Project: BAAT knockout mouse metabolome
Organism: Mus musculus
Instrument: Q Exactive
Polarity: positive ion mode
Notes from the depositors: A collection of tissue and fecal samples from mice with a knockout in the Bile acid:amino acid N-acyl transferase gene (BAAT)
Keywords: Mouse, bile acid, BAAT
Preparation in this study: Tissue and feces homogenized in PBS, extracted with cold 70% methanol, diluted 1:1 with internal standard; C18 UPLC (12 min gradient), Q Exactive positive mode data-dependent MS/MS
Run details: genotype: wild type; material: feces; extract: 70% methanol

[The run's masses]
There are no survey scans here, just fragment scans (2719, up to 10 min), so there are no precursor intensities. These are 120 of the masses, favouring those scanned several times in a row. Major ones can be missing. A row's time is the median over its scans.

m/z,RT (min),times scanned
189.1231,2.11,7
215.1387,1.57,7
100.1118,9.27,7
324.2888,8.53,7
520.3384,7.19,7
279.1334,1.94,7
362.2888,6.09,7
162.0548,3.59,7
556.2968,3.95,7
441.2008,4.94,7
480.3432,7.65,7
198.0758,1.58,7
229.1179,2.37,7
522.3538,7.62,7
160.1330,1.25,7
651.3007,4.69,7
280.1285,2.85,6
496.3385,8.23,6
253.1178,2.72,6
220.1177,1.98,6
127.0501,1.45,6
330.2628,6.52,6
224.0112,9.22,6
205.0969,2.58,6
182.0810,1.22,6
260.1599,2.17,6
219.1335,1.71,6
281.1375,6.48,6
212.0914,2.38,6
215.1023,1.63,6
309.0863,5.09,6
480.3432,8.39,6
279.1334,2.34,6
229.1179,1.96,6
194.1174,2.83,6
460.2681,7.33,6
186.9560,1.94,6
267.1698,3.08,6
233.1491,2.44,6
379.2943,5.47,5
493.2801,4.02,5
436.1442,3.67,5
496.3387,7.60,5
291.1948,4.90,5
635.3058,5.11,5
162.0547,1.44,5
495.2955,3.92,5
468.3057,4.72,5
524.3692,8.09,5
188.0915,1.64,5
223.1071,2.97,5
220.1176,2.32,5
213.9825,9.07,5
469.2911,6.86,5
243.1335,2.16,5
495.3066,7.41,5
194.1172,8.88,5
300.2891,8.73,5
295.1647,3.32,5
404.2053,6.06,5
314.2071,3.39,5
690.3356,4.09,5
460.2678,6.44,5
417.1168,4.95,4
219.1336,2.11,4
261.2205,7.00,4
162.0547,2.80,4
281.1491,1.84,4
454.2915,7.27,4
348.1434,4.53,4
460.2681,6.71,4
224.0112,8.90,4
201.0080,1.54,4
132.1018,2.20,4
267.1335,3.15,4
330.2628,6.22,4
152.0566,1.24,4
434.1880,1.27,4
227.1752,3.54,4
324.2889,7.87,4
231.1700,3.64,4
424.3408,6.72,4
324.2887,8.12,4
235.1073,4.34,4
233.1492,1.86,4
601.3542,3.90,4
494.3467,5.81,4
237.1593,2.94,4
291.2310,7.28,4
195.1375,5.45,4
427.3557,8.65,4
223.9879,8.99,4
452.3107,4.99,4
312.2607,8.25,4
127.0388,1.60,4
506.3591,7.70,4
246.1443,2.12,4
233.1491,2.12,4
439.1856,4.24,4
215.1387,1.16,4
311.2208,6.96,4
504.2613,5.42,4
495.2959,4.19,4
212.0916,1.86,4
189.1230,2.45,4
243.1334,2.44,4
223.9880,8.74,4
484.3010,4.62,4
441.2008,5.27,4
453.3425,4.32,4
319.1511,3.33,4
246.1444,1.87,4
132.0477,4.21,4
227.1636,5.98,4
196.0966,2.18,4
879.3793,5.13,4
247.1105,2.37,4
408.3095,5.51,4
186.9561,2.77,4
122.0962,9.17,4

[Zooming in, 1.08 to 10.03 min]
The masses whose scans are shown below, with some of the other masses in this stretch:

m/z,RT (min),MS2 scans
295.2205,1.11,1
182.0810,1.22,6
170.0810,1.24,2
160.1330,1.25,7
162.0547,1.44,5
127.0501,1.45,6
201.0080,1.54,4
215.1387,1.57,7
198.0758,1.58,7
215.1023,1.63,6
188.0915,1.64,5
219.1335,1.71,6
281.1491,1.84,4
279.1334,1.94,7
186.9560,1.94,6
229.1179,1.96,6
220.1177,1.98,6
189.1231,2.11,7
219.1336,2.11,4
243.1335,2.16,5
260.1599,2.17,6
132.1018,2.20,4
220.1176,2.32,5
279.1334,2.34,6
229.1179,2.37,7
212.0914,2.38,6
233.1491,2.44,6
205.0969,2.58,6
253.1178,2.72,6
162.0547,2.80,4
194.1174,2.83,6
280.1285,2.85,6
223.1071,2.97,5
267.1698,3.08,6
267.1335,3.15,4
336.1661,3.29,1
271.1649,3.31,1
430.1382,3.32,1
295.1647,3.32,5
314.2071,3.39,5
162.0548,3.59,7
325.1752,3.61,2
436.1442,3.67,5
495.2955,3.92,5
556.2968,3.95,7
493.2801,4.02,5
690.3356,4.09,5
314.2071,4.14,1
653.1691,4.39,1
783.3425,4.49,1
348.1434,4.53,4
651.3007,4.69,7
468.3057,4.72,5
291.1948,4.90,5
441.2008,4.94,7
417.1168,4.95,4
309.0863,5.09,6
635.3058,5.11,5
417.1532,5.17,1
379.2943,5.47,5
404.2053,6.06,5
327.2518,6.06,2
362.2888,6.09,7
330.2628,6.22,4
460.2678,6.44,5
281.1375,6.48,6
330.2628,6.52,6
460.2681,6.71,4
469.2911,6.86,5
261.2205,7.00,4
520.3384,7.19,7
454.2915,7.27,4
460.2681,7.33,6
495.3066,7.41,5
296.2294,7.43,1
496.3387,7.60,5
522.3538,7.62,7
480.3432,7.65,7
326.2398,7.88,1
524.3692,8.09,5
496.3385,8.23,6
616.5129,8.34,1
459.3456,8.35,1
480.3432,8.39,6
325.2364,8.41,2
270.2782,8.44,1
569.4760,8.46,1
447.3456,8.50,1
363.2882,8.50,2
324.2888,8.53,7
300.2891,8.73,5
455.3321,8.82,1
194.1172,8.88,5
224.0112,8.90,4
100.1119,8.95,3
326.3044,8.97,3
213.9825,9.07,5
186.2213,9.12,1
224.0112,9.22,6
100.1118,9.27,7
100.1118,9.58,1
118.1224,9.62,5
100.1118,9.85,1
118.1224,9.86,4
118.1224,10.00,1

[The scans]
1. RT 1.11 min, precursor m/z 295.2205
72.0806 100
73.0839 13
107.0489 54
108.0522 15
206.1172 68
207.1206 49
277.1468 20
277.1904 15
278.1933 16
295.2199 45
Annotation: Tentative composition C16H28N3O2+. The selected precursor is its M+1 isotope peak. Confidence 0.65.

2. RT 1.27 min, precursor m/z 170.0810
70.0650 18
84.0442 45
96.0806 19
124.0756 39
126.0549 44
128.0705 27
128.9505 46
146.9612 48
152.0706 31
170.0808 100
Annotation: Ion formula C8H12NO3+; adduct and structure open. May be an in-source fragment. Confidence 1.00.
Peak formulas, by exact mass: 170.0808 C8H12NO3+ (precursor); 152.0706 C8H10NO2+ (H2O lost); 128.0705 C6H10NO2+ (C2H2O lost); 126.0549 C6H8NO2+ (C2H4O lost); 124.0756 C7H10NO+ (CH2O2 lost); 96.0806 C6H10N+ (C2H2O3 lost); 84.0442 C4H6NO+ (C4H6O2 lost); 70.0650 C4H8N+

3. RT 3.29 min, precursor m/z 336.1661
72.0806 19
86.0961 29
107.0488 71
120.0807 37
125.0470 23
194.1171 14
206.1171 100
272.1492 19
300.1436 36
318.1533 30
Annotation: Tentative composition C15H22N5O4+. Confidence 0.71.
Peak formulas, by exact mass: 272.1492 C14H18N5O+ (CH2O2 + H2O lost); 206.1171 C12H16NO2+; 194.1171 C11H16NO2+; 125.0470 C6H7NO2+•; 120.0807 C8H10N+; 107.0488 C7H7O+; 86.0961 C5H12N+; 72.0806 C4H10N+

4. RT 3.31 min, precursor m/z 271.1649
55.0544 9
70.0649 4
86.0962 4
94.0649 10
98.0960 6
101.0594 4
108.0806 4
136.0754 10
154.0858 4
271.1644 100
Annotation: Tentative composition C13H23N2O4+. Another ion of the same compound would help confirm this. Confidence 0.73.
Peak formulas, by exact mass: 271.1644 C13H23N2O4+ (precursor); 154.0858 C8H12NO2+; 136.0754 C8H10NO+; 108.0806 C7H10N+; 101.0594 C5H9O2+; 98.0960 C6H12N+; 94.0649 C6H8N+; 86.0962 C5H12N+; 70.0649 C4H8N+; 55.0544 C4H7+

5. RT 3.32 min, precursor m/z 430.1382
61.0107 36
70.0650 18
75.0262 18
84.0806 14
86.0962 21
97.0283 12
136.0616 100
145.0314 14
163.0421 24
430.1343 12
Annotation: Likely formula C16H23N5O7S ([M+H]+, ion C16H24N5O7S+). Confidence 0.88. Likely class: 5'-deoxyribonucleosides.
Peak formulas, by exact mass: 430.1343 C16H24N5O7S+ (precursor); 163.0421 C6H11O3S+; 145.0314 C6H9O2S+; 136.0616 C5H6N5+; 97.0283 C5H5O2+; 86.0962 C5H12N+; 84.0806 C5H10N+; 75.0262 C3H7S+; 70.0650 C4H8N+; 61.0107 C2H5S+
Ranked candidates for C16H23N5O7S [M+H]+: CSCC1OC(n2cnc3c(NC4OC(CO)C(O)C4O)ncnc32)C(O)C1O (in silico), p=20%; something else, p=80%

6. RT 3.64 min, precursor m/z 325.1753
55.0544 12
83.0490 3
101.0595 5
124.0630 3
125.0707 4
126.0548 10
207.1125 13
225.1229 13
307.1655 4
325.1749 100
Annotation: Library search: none. Candidate ion formulas, none certain: C16H25N2O5+ 0.94. Top candidate: [M+H]+ of C16H24N2O5. If C16H25N2O5+: fragments: 307.1655 C16H23N2O4+, 225.1229 C11H17N2O3+, 207.1125 C11H15N2O2+, 126.0548 C6H8NO2+, 125.0707 C6H9N2O+, 101.0595 C5H9O2+, 83.0490 C5H7O+, 55.0544 C4H7+. Mass differences fit H2O to 307.1655.

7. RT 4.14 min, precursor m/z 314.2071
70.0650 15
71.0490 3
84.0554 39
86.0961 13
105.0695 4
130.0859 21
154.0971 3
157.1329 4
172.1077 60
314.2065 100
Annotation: Likely formula C15H27N3O4 ([M+H]+, ion C15H28N3O4+). Confidence 0.71.
Peak formulas, by exact mass: 314.2065 C15H28N3O4+ (precursor); 172.1077 C7H14N3O2+; 157.1329 C8H17N2O+; 154.0971 C7H12N3O+; 130.0859 C6H12NO2+; 105.0695 C8H9+; 86.0961 C5H12N+; 84.0554 C3H6N3+; 71.0490 C4H7O+; 70.0650 C4H8N+
Ranked candidates for C15H27N3O4 [M+H]+: CC(C)=CCCC(C(=O)O)C1CN(CC(O)CCO)C(=N)N1, p=45%; CC(C)CC1CC(C(=O)O)C2CN(CC(O)CCO)C(=N)N12 (in silico), p=3%; something else, p=52%

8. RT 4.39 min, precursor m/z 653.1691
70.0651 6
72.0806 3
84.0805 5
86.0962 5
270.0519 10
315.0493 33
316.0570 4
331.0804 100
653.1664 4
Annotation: Likely formula C29H32O17 ([M+H]+, ion C29H33O17+). Confidence 0.95. Likely class: Flavonoids.
Peak formulas, by exact mass: 653.1664 C29H33O17+ (precursor); 331.0804 C17H15O7+; 315.0493 C16H11O7+; 270.0519 C15H10O5+•
Ranked candidates for C29H32O17 [M+H]+: Tricin 7-[rhamnosyl-(1->2)-galacturonide], COc1cc(-c2cc(=O)c3c(O)cc(OC4OC(C(=O)O)C(O)C(O)C4OC4OC(C)C(O)C(O)C4O)cc3o2)cc(OC)c1O, p=15%; COc1cc(-c2cc(=O)c3c(O)cc(OC4OC(C(=O)O)C(OC5OC(C)C(O)C(O)C5O)C(O)C4O)cc3o2)cc(OC)c1O, p=5%; something else, p=80%

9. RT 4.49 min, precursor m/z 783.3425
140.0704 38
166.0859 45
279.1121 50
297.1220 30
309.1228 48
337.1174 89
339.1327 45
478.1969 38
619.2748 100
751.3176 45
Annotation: Tentative composition C39H51N4O13+. Confidence 0.69.
Peak formulas, by exact mass: 751.3176 C38H47N4O12+ (CH4O lost); 478.1969 C26H28N3O6+; 339.1327 C19H19N2O4+; 337.1174 C19H17N2O4+; 309.1228 C18H17N2O3+; 297.1220 C17H17N2O3+; 279.1121 C17H15N2O2+; 166.0859 C9H12NO2+; 140.0704 C7H10NO2+

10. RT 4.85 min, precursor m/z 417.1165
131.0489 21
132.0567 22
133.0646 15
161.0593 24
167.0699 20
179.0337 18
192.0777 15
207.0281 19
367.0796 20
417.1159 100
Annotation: [M+H]+ of C21H20O9; a weak lead is Cleomiscosin C, COc1cc(C2Oc3c(OC)cc4ccc(=O)oc4c3OC2CO)cc(OC)c1O or something close to it. Confidence 0.52. Likely class: Coumarinolignans.
Peak formulas, by exact mass: 417.1159 C21H21O9+ (precursor); 367.0796 C20H15O7+; 207.0281 C10H7O5+; 192.0777 C11H12O3+•; 179.0337 C9H7O4+; 167.0699 C9H11O3+; 161.0593 C10H9O2+; 133.0646 C9H9O+; 132.0567 C9H8O+•; 131.0489 C9H7O+
Ranked candidates for C21H20O9 [M+H]+: Cleomiscosin C, COc1cc(C2Oc3c(OC)cc4ccc(=O)oc4c3OC2CO)cc(OC)c1O, p=15%; Clemiscosin D, COc1cc(C2Oc3c(c(OC)cc4ccc(=O)oc34)OC2CO)cc(OC)c1O, p=6%; Aleuritin, COc1cc(C2Oc3c(OC)cc4oc(=O)ccc4c3OC2CO)cc(OC)c1O, p=4%; something else, p=75%

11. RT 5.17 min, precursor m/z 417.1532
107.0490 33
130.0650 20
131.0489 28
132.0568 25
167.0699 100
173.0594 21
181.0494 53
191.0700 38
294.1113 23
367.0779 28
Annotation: Tentative composition C22H25O8+. Confidence 0.79.
Peak formulas, by exact mass: 191.0700 C11H11O3+; 181.0494 C9H9O4+; 173.0594 C11H9O2+; 167.0699 C9H11O3+; 132.0568 C9H8O+•; 131.0489 C9H7O+; 107.0490 C7H7O+

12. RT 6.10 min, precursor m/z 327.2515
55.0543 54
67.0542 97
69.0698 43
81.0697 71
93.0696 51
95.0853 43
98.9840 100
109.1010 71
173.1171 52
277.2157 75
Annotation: Ion formula C19H35O4+; adduct and structure open. Confidence 0.99.
Peak formulas, by exact mass: 277.2157 C18H29O2+; 173.1171 C9H17O3+; 109.1010 C8H13+; 95.0853 C7H11+; 93.0696 C7H9+; 81.0697 C6H9+; 69.0698 C5H9+; 67.0542 C5H7+; 55.0543 C4H7+

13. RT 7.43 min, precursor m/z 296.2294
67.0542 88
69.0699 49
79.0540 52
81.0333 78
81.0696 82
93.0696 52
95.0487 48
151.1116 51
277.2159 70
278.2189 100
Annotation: Ion formula C18H31O3+; adduct and structure open. Confidence 0.98. Likely class: Fatty Acyls. The selected precursor is its M+1 isotope peak.

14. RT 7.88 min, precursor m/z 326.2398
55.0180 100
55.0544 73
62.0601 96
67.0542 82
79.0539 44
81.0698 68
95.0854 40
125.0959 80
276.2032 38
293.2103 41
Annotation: Ion formula C19H33O4+; adduct and structure open. The selected precursor is its M+1 isotope peak. Confidence 0.97.

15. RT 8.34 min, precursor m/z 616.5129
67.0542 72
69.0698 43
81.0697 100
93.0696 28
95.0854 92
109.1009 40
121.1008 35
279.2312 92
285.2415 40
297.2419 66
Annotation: Ion formula C35H70NO7+; adduct and structure open. Confidence 1.00. Likely class: Fatty Acyls.
Peak formulas, by exact mass: 297.2419 C18H33O3+; 285.2415 C17H33O3+; 279.2312 C18H31O2+; 121.1008 C9H13+; 109.1009 C8H13+; 95.0854 C7H11+; 93.0696 C7H9+; 81.0697 C6H9+; 69.0698 C5H9+; 67.0542 C5H7+

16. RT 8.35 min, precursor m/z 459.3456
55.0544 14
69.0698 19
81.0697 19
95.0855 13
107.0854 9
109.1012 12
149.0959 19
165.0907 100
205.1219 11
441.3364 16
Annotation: Ion formula C29H47O4+; adduct and structure open. Confidence 1.00. Likely class: Prenol lipids.
Peak formulas, by exact mass: 441.3364 C29H45O3+ (H2O lost); 205.1219 C13H17O2+; 165.0907 C10H13O2+; 149.0959 C10H13O+; 109.1012 C8H13+; 107.0854 C8H11+; 95.0855 C7H11+; 81.0697 C6H9+; 69.0698 C5H9+; 55.0544 C4H7+

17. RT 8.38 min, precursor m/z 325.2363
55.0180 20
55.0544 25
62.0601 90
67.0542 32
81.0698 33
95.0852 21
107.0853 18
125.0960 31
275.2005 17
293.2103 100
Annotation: Ion formula C19H33O4+; adduct and structure open. Another ion of the same compound would help confirm this. Confidence 0.94.
Peak formulas, by exact mass: 293.2103 C18H29O3+ (CH4O lost); 275.2005 C18H27O2+; 125.0960 C8H13O+; 107.0853 C8H11+; 95.0852 C7H11+; 81.0698 C6H9+; 67.0542 C5H7+; 55.0544 C4H7+; 55.0180 C3H3O+

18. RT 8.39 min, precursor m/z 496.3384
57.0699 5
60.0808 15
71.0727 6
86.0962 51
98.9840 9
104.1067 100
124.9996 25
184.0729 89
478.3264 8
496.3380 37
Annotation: Fragments are those of a lysophosphatidylcholine. Mass fits LPC 16:0, C24H50NO7P, as [M+H]+.
Peak formulas, by exact mass: 496.3380 C24H51NO7P+ (precursor); 184.0729 C5H15NO4P+; 124.9996 C2H6O4P+; 104.1067 C5H14NO+; 98.9840 H4O4P+; 86.0962 C5H12N+; 60.0808 C3H10N+; 57.0699 C4H9+

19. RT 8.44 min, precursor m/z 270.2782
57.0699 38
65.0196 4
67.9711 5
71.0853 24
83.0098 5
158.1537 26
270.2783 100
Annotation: Likely formula C17H35NO ([M+H]+, ion C17H36NO+). Confidence 0.96.
Peak formulas, by exact mass: 270.2783 C17H36NO+ (precursor); 158.1537 C9H20NO+; 71.0853 C5H11+; 57.0699 C4H9+
Ranked candidates for C17H35NO [M+H]+: N,N-bis(2-ethylhexyl)formamide, CCCCC(CC)CN(C=O)CC(CC)CCCC, p=28%; N,N-dioctylformamide, CCCCCCCCN(C=O)CCCCCCCC, p=6%; N-octylnonanamide, CCCCCCCCNC(=O)CCCCCCCC, p=4%; something else, p=62%

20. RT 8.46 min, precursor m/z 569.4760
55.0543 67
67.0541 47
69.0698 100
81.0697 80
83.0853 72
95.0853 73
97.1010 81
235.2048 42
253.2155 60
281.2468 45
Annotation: Tentative composition C34H65O6+. Confidence 0.85.
Peak formulas, by exact mass: 281.2468 C18H33O2+; 253.2155 C16H29O2+; 235.2048 C16H27O+; 97.1010 C7H13+; 95.0853 C7H11+; 83.0853 C6H11+; 81.0697 C6H9+; 69.0698 C5H9+; 67.0541 C5H7+; 55.0543 C4H7+

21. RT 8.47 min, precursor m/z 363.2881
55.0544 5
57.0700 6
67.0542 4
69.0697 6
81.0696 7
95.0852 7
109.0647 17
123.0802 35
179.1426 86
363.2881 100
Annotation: Ion formula C23H39O3+; adduct and structure open. Confidence 0.96. Likely class: Fatty Acyls.
Peak formulas, by exact mass: 363.2881 C23H39O3+ (precursor); 179.1426 C12H19O+; 123.0802 C8H11O+; 109.0647 C7H9O+; 95.0852 C7H11+; 81.0696 C6H9+; 69.0697 C5H9+; 67.0542 C5H7+; 57.0700 C4H9+; 55.0544 C4H7+

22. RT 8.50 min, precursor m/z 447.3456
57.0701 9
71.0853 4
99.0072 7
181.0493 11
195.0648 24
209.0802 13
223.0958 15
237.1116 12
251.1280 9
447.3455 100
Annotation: Ion formula C28H47O4+; adduct and structure open. Confidence 0.93.
Peak formulas, by exact mass: 447.3455 C28H47O4+ (precursor); 251.1280 C14H19O4+; 237.1116 C13H17O4+; 223.0958 C12H15O4+; 209.0802 C11H13O4+; 195.0648 C10H11O4+; 181.0493 C9H9O4+; 99.0072 C4H3O3+; 71.0853 C5H11+; 57.0701 C4H9+

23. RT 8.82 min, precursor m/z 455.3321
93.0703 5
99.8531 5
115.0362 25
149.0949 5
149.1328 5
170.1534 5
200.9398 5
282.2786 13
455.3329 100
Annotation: Tentative composition C24H48NaO6+. A better scan would help confirm this. Confidence 0.85.
Peak formulas, by exact mass: 455.3329 C24H48NaO6+ (precursor); 149.1328 C11H17+; 149.0949 C10H13O+; 115.0362 C3H8NaO3+; 93.0703 C7H9+
Ranked candidates for C24H48O6 [M+Na]+: 3-(2,3-Dihydroxypropoxy)-2-hydroxypropyl stearate, CCCCCCCCCCCCCCCCCC(=O)OCC(O)COCC(O)CO, p=9%; CC(C)CCCCCCCCCCCCCCC(=O)OCC(O)COCC(O)CO, p=3%; something else, p=88%

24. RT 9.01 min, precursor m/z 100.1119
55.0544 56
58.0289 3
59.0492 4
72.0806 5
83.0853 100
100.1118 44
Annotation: Ion formula C6H14N+; adduct and structure open. Confidence 1.00. Likely class: Organonitrogen compounds.
Peak formulas, by exact mass: 100.1118 C6H14N+ (precursor); 83.0853 C6H11+ (NH3 lost); 72.0806 C4H10N+ (C2H4 lost); 55.0544 C4H7+ (C2H7N lost)

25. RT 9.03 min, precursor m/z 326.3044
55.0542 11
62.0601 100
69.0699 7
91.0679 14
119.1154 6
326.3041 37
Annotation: N-acylethanolamine; NAE 18:1; C20H39NO2; [M+H]+.
Peak formulas, by exact mass: 326.3041 C20H40NO2+ (precursor); 69.0699 C5H9+; 62.0601 C2H8NO+; 55.0542 C4H7+

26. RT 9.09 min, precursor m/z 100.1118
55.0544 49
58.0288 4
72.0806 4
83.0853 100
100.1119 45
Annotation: Ion formula C6H14N+; adduct and structure open. Confidence 1.00. Likely class: Organonitrogen compounds.
Peak formulas, by exact mass: 100.1119 C6H14N+ (precursor); 83.0853 C6H11+ (NH3 lost); 72.0806 C4H10N+ (C2H4 lost); 55.0544 C4H7+ (C2H7N lost)

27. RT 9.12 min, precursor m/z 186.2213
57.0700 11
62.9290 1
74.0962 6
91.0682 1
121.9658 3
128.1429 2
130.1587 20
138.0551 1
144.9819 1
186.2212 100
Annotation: Ion formula C12H28N+; adduct and structure open. Confidence 1.00. Likely class: Organonitrogen compounds.
Peak formulas, by exact mass: 186.2212 C12H28N+ (precursor); 130.1587 C8H20N+ (C4H8 lost); 128.1429 C8H18N+ (C4H10 lost); 74.0962 C4H12N+; 57.0700 C4H9+

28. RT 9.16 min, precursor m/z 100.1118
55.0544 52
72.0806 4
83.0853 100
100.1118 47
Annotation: Ion formula C6H14N+; adduct and structure open. Confidence 1.00. Likely class: Organonitrogen compounds.
Peak formulas, by exact mass: 100.1118 C6H14N+ (precursor); 83.0853 C6H11+ (NH3 lost); 72.0806 C4H10N+ (C2H4 lost); 55.0544 C4H7+ (C2H7N lost)

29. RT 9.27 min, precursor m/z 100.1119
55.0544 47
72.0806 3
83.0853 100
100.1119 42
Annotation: Ion formula C6H14N+; adduct and structure open. Confidence 1.00. Likely class: Organonitrogen compounds.
Peak formulas, by exact mass: 100.1119 C6H14N+ (precursor); 83.0853 C6H11+ (NH3 lost); 55.0544 C4H7+ (C2H7N lost)

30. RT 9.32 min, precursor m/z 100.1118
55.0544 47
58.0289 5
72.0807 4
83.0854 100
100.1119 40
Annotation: Ion formula C6H14N+; adduct and structure open. Confidence 1.00. Likely class: Organonitrogen compounds.
Peak formulas, by exact mass: 100.1119 C6H14N+ (precursor); 83.0854 C6H11+ (NH3 lost); 55.0544 C4H7+ (C2H7N lost)

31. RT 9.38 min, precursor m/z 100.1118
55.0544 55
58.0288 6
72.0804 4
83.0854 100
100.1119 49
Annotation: Ion formula C6H14N+; adduct and structure open. Confidence 1.00.
Peak formulas, by exact mass: 100.1119 C6H14N+ (precursor); 83.0854 C6H11+ (NH3 lost); 55.0544 C4H7+ (C2H7N lost)

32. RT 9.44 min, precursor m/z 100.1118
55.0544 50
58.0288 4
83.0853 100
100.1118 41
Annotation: Ion formula C6H14N+; adduct and structure open. Confidence 1.00. Likely class: Organonitrogen compounds.
Peak formulas, by exact mass: 100.1118 C6H14N+ (precursor); 83.0853 C6H11+ (NH3 lost); 55.0544 C4H7+ (C2H7N lost)

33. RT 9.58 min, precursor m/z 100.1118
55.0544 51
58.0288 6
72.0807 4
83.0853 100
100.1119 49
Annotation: Ion formula C6H14N+; adduct and structure open. Confidence 1.00. Likely class: Organonitrogen compounds.
Peak formulas, by exact mass: 100.1119 C6H14N+ (precursor); 83.0853 C6H11+ (NH3 lost); 72.0807 C4H10N+ (C2H4 lost); 55.0544 C4H7+ (C2H7N lost)

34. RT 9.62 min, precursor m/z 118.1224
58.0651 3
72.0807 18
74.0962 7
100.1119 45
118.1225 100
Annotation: N,N-Diethylethanolamine, CCN(CC)CCO; C6H15NO, [M+H]+. No standard was run. Confidence 0.96.
Peak formulas, by exact mass: 118.1225 C6H16NO+ (precursor); 100.1119 C6H14N+ (H2O lost); 74.0962 C4H12N+ (C2H4O lost); 72.0807 C4H10N+ (C2H6O lost); 58.0651 C3H8N+ (C3H8O lost)
Ranked candidates for C6H15NO [M+H]+: N,N-Diethylethanolamine, CCN(CC)CCO, p=96%; something else, p=4%

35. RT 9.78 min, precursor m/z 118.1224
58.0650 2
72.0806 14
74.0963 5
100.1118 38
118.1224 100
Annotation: N,N-Diethylethanolamine, CCN(CC)CCO; C6H15NO, [M+H]+. No standard was run. Confidence 0.96.
Peak formulas, by exact mass: 118.1224 C6H16NO+ (precursor); 100.1118 C6H14N+ (H2O lost); 74.0963 C4H12N+ (C2H4O lost); 72.0806 C4H10N+ (C2H6O lost); 58.0650 C3H8N+ (C3H8O lost)
Ranked candidates for C6H15NO [M+H]+: N,N-Diethylethanolamine, CCN(CC)CCO, p=96%; something else, p=4%

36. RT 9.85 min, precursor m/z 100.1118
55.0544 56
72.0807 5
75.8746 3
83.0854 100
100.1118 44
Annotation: Ion formula C6H14N+; adduct and structure open. Confidence 1.00. Likely class: Organonitrogen compounds.
Peak formulas, by exact mass: 100.1118 C6H14N+ (precursor); 83.0854 C6H11+ (NH3 lost); 72.0807 C4H10N+ (C2H4 lost); 55.0544 C4H7+ (C2H7N lost)

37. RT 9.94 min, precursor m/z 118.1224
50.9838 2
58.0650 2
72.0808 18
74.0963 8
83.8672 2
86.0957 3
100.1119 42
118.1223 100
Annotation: N,N-Diethylethanolamine, CCN(CC)CCO; C6H15NO, [M+H]+. No standard was run. Confidence 0.97. Likely class: Organonitrogen compounds.
Peak formulas, by exact mass: 118.1223 C6H16NO+ (precursor); 100.1119 C6H14N+ (H2O lost); 86.0957 C5H12N+ (CH4O lost); 74.0963 C4H12N+ (C2H4O lost); 72.0808 C4H10N+ (C2H6O lost); 58.0650 C3H8N+ (C3H8O lost)
Ranked candidates for C6H15NO [M+H]+: N,N-Diethylethanolamine, CCN(CC)CCO, p=97%; something else, p=3%

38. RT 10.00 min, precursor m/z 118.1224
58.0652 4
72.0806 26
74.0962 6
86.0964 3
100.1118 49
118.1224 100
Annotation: N,N-Diethylethanolamine, CCN(CC)CCO; C6H15NO, [M+H]+. No standard was run. Confidence 0.98. Likely class: Organonitrogen compounds.
Peak formulas, by exact mass: 118.1224 C6H16NO+ (precursor); 100.1118 C6H14N+ (H2O lost); 86.0964 C5H12N+ (CH4O lost); 74.0962 C4H12N+ (C2H4O lost); 72.0806 C4H10N+ (C2H6O lost); 58.0652 C3H8N+ (C3H8O lost)
Ranked candidates for C6H15NO [M+H]+: N,N-Diethylethanolamine, CCN(CC)CCO, p=98%; something else, p=2%

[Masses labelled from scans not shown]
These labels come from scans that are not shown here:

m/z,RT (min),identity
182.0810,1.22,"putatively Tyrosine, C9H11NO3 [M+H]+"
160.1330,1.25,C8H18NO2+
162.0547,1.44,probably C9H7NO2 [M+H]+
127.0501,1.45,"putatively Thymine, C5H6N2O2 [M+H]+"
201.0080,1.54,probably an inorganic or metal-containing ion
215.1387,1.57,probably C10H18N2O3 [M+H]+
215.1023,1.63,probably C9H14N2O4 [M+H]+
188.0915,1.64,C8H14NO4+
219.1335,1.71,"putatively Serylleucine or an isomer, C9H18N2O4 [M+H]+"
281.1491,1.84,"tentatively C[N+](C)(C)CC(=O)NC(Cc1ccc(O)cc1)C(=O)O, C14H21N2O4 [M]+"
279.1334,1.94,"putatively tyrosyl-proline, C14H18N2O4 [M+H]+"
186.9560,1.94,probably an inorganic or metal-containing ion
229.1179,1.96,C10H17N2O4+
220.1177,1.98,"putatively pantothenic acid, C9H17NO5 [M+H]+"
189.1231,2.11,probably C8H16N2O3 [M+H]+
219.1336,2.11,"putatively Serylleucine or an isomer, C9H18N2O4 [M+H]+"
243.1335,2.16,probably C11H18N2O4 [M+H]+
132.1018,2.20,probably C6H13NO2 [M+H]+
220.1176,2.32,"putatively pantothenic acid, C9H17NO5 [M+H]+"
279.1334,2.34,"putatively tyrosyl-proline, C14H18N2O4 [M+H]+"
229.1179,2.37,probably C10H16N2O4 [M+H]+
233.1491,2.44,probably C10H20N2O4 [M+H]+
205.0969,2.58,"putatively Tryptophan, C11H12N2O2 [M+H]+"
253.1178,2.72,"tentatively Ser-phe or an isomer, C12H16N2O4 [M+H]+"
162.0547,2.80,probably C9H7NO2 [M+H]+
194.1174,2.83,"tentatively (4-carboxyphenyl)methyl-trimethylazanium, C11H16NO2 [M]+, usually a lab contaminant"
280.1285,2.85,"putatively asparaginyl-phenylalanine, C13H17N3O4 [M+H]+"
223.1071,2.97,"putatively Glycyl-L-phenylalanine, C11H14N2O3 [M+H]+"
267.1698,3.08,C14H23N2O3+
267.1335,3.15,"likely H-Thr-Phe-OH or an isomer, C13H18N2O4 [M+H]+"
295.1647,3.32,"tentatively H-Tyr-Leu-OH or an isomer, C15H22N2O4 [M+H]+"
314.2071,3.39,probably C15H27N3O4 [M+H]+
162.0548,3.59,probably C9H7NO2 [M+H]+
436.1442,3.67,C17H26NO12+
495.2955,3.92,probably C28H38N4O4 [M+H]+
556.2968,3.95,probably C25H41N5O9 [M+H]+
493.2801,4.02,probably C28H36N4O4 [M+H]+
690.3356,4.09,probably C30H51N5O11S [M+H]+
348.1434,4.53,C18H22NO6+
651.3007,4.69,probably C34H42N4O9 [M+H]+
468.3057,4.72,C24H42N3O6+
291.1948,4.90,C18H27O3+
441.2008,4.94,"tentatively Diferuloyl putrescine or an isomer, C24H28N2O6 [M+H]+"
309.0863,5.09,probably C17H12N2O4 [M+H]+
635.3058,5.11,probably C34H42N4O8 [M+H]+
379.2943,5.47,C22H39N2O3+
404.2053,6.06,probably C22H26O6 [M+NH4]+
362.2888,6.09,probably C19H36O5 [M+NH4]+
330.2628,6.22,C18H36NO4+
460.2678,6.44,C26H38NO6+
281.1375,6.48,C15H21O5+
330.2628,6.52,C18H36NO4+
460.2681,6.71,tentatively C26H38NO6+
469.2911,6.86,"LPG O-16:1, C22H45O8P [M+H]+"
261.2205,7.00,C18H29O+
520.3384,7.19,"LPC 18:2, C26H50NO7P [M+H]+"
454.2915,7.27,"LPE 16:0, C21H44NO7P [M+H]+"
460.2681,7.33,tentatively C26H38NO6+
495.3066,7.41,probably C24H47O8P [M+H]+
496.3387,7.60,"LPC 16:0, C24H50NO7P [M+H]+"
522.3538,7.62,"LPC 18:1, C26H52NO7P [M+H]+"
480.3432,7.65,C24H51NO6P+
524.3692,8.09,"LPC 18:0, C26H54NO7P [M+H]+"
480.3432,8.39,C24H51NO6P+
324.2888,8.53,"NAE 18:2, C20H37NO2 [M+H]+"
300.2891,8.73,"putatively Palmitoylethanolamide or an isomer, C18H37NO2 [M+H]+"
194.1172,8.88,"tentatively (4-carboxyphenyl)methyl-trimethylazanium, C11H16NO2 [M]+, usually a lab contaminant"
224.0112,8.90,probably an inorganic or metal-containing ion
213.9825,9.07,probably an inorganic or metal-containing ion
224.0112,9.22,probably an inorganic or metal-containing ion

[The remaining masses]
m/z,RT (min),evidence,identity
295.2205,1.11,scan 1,perhaps an isotope peak of C16H28N3O2+
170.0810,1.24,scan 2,C8H12NO3+
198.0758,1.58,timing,probably [M+H-NH3]+ of the molecule that gives 215.1023 (C9H14N2O4)
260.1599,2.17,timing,probably [M+NH4]+ of the molecule that gives 243.1335 (C11H18N2O4)
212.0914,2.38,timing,probably [M+H-NH3]+ of the molecule that gives 229.1179 (C10H16N2O4)
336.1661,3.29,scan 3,tentatively C15H22N5O4+
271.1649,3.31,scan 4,tentatively C13H23N2O4+
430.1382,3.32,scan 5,probably C16H23N5O7S [M+H]+
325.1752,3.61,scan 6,unknown
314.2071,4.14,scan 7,probably C15H27N3O4 [M+H]+
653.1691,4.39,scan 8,probably C29H32O17 [M+H]+
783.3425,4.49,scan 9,tentatively C39H51N4O13+
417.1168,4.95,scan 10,"tentatively Cleomiscosin C or an isomer, C21H20O9 [M+H]+"
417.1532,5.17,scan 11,tentatively C22H25O8+
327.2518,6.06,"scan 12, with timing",probably [M+H-H2O]+ of the molecule that gives 362.2888 (C19H36O5)
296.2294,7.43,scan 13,perhaps an isotope peak of C18H31O3+
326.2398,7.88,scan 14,perhaps an isotope peak of C19H33O4+
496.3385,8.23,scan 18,"LPC 16:0, C24H50NO7P [M+H]+"
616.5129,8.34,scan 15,C35H70NO7+
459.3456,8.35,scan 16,C29H47O4+
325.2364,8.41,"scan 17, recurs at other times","probably C19H33O4+ (perhaps background, or a peak's tail)"
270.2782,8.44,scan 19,probably C17H35NO [M+H]+
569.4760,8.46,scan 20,tentatively C34H65O6+
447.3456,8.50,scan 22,C28H47O4+
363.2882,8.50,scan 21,C23H39O3+
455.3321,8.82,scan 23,tentatively C24H48NaO6+
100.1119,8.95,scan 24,C6H14N+
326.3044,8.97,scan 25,"NAE 18:1, C20H39NO2 [M+H]+"
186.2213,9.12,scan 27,C12H28N+
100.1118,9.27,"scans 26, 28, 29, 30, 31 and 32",C6H14N+
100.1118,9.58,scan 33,C6H14N+
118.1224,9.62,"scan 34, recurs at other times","N,N-Diethylethanolamine, C6H15NO [M+H]+, usually a lab contaminant (perhaps background, or a peak's tail)"
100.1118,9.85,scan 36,C6H14N+
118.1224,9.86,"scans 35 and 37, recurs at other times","N,N-Diethylethanolamine, C6H15NO [M+H]+, usually a lab contaminant (perhaps background, or a peak's tail)"
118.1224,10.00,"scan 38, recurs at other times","N,N-Diethylethanolamine, C6H15NO [M+H]+, usually a lab contaminant (perhaps background, or a peak's tail)"

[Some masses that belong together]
- At 1.63 min, 2 masses probably come from one molecule, C9H14N2O4: 215.1023 [M+H]+ and 198.0758 [M+H-NH3]+.
- At 2.16 min, 2 masses probably come from one molecule, C11H18N2O4: 243.1335 [M+H]+ and 260.1599 [M+NH4]+.
- At 2.37 min, 2 masses probably come from one molecule, C10H16N2O4: 229.1179 [M+H]+ and 212.0914 [M+H-NH3]+.
- At 6.09 min, 2 masses probably come from one molecule, C19H36O5: 362.2888 [M+NH4]+ and 327.2518 [M+H-H2O]+.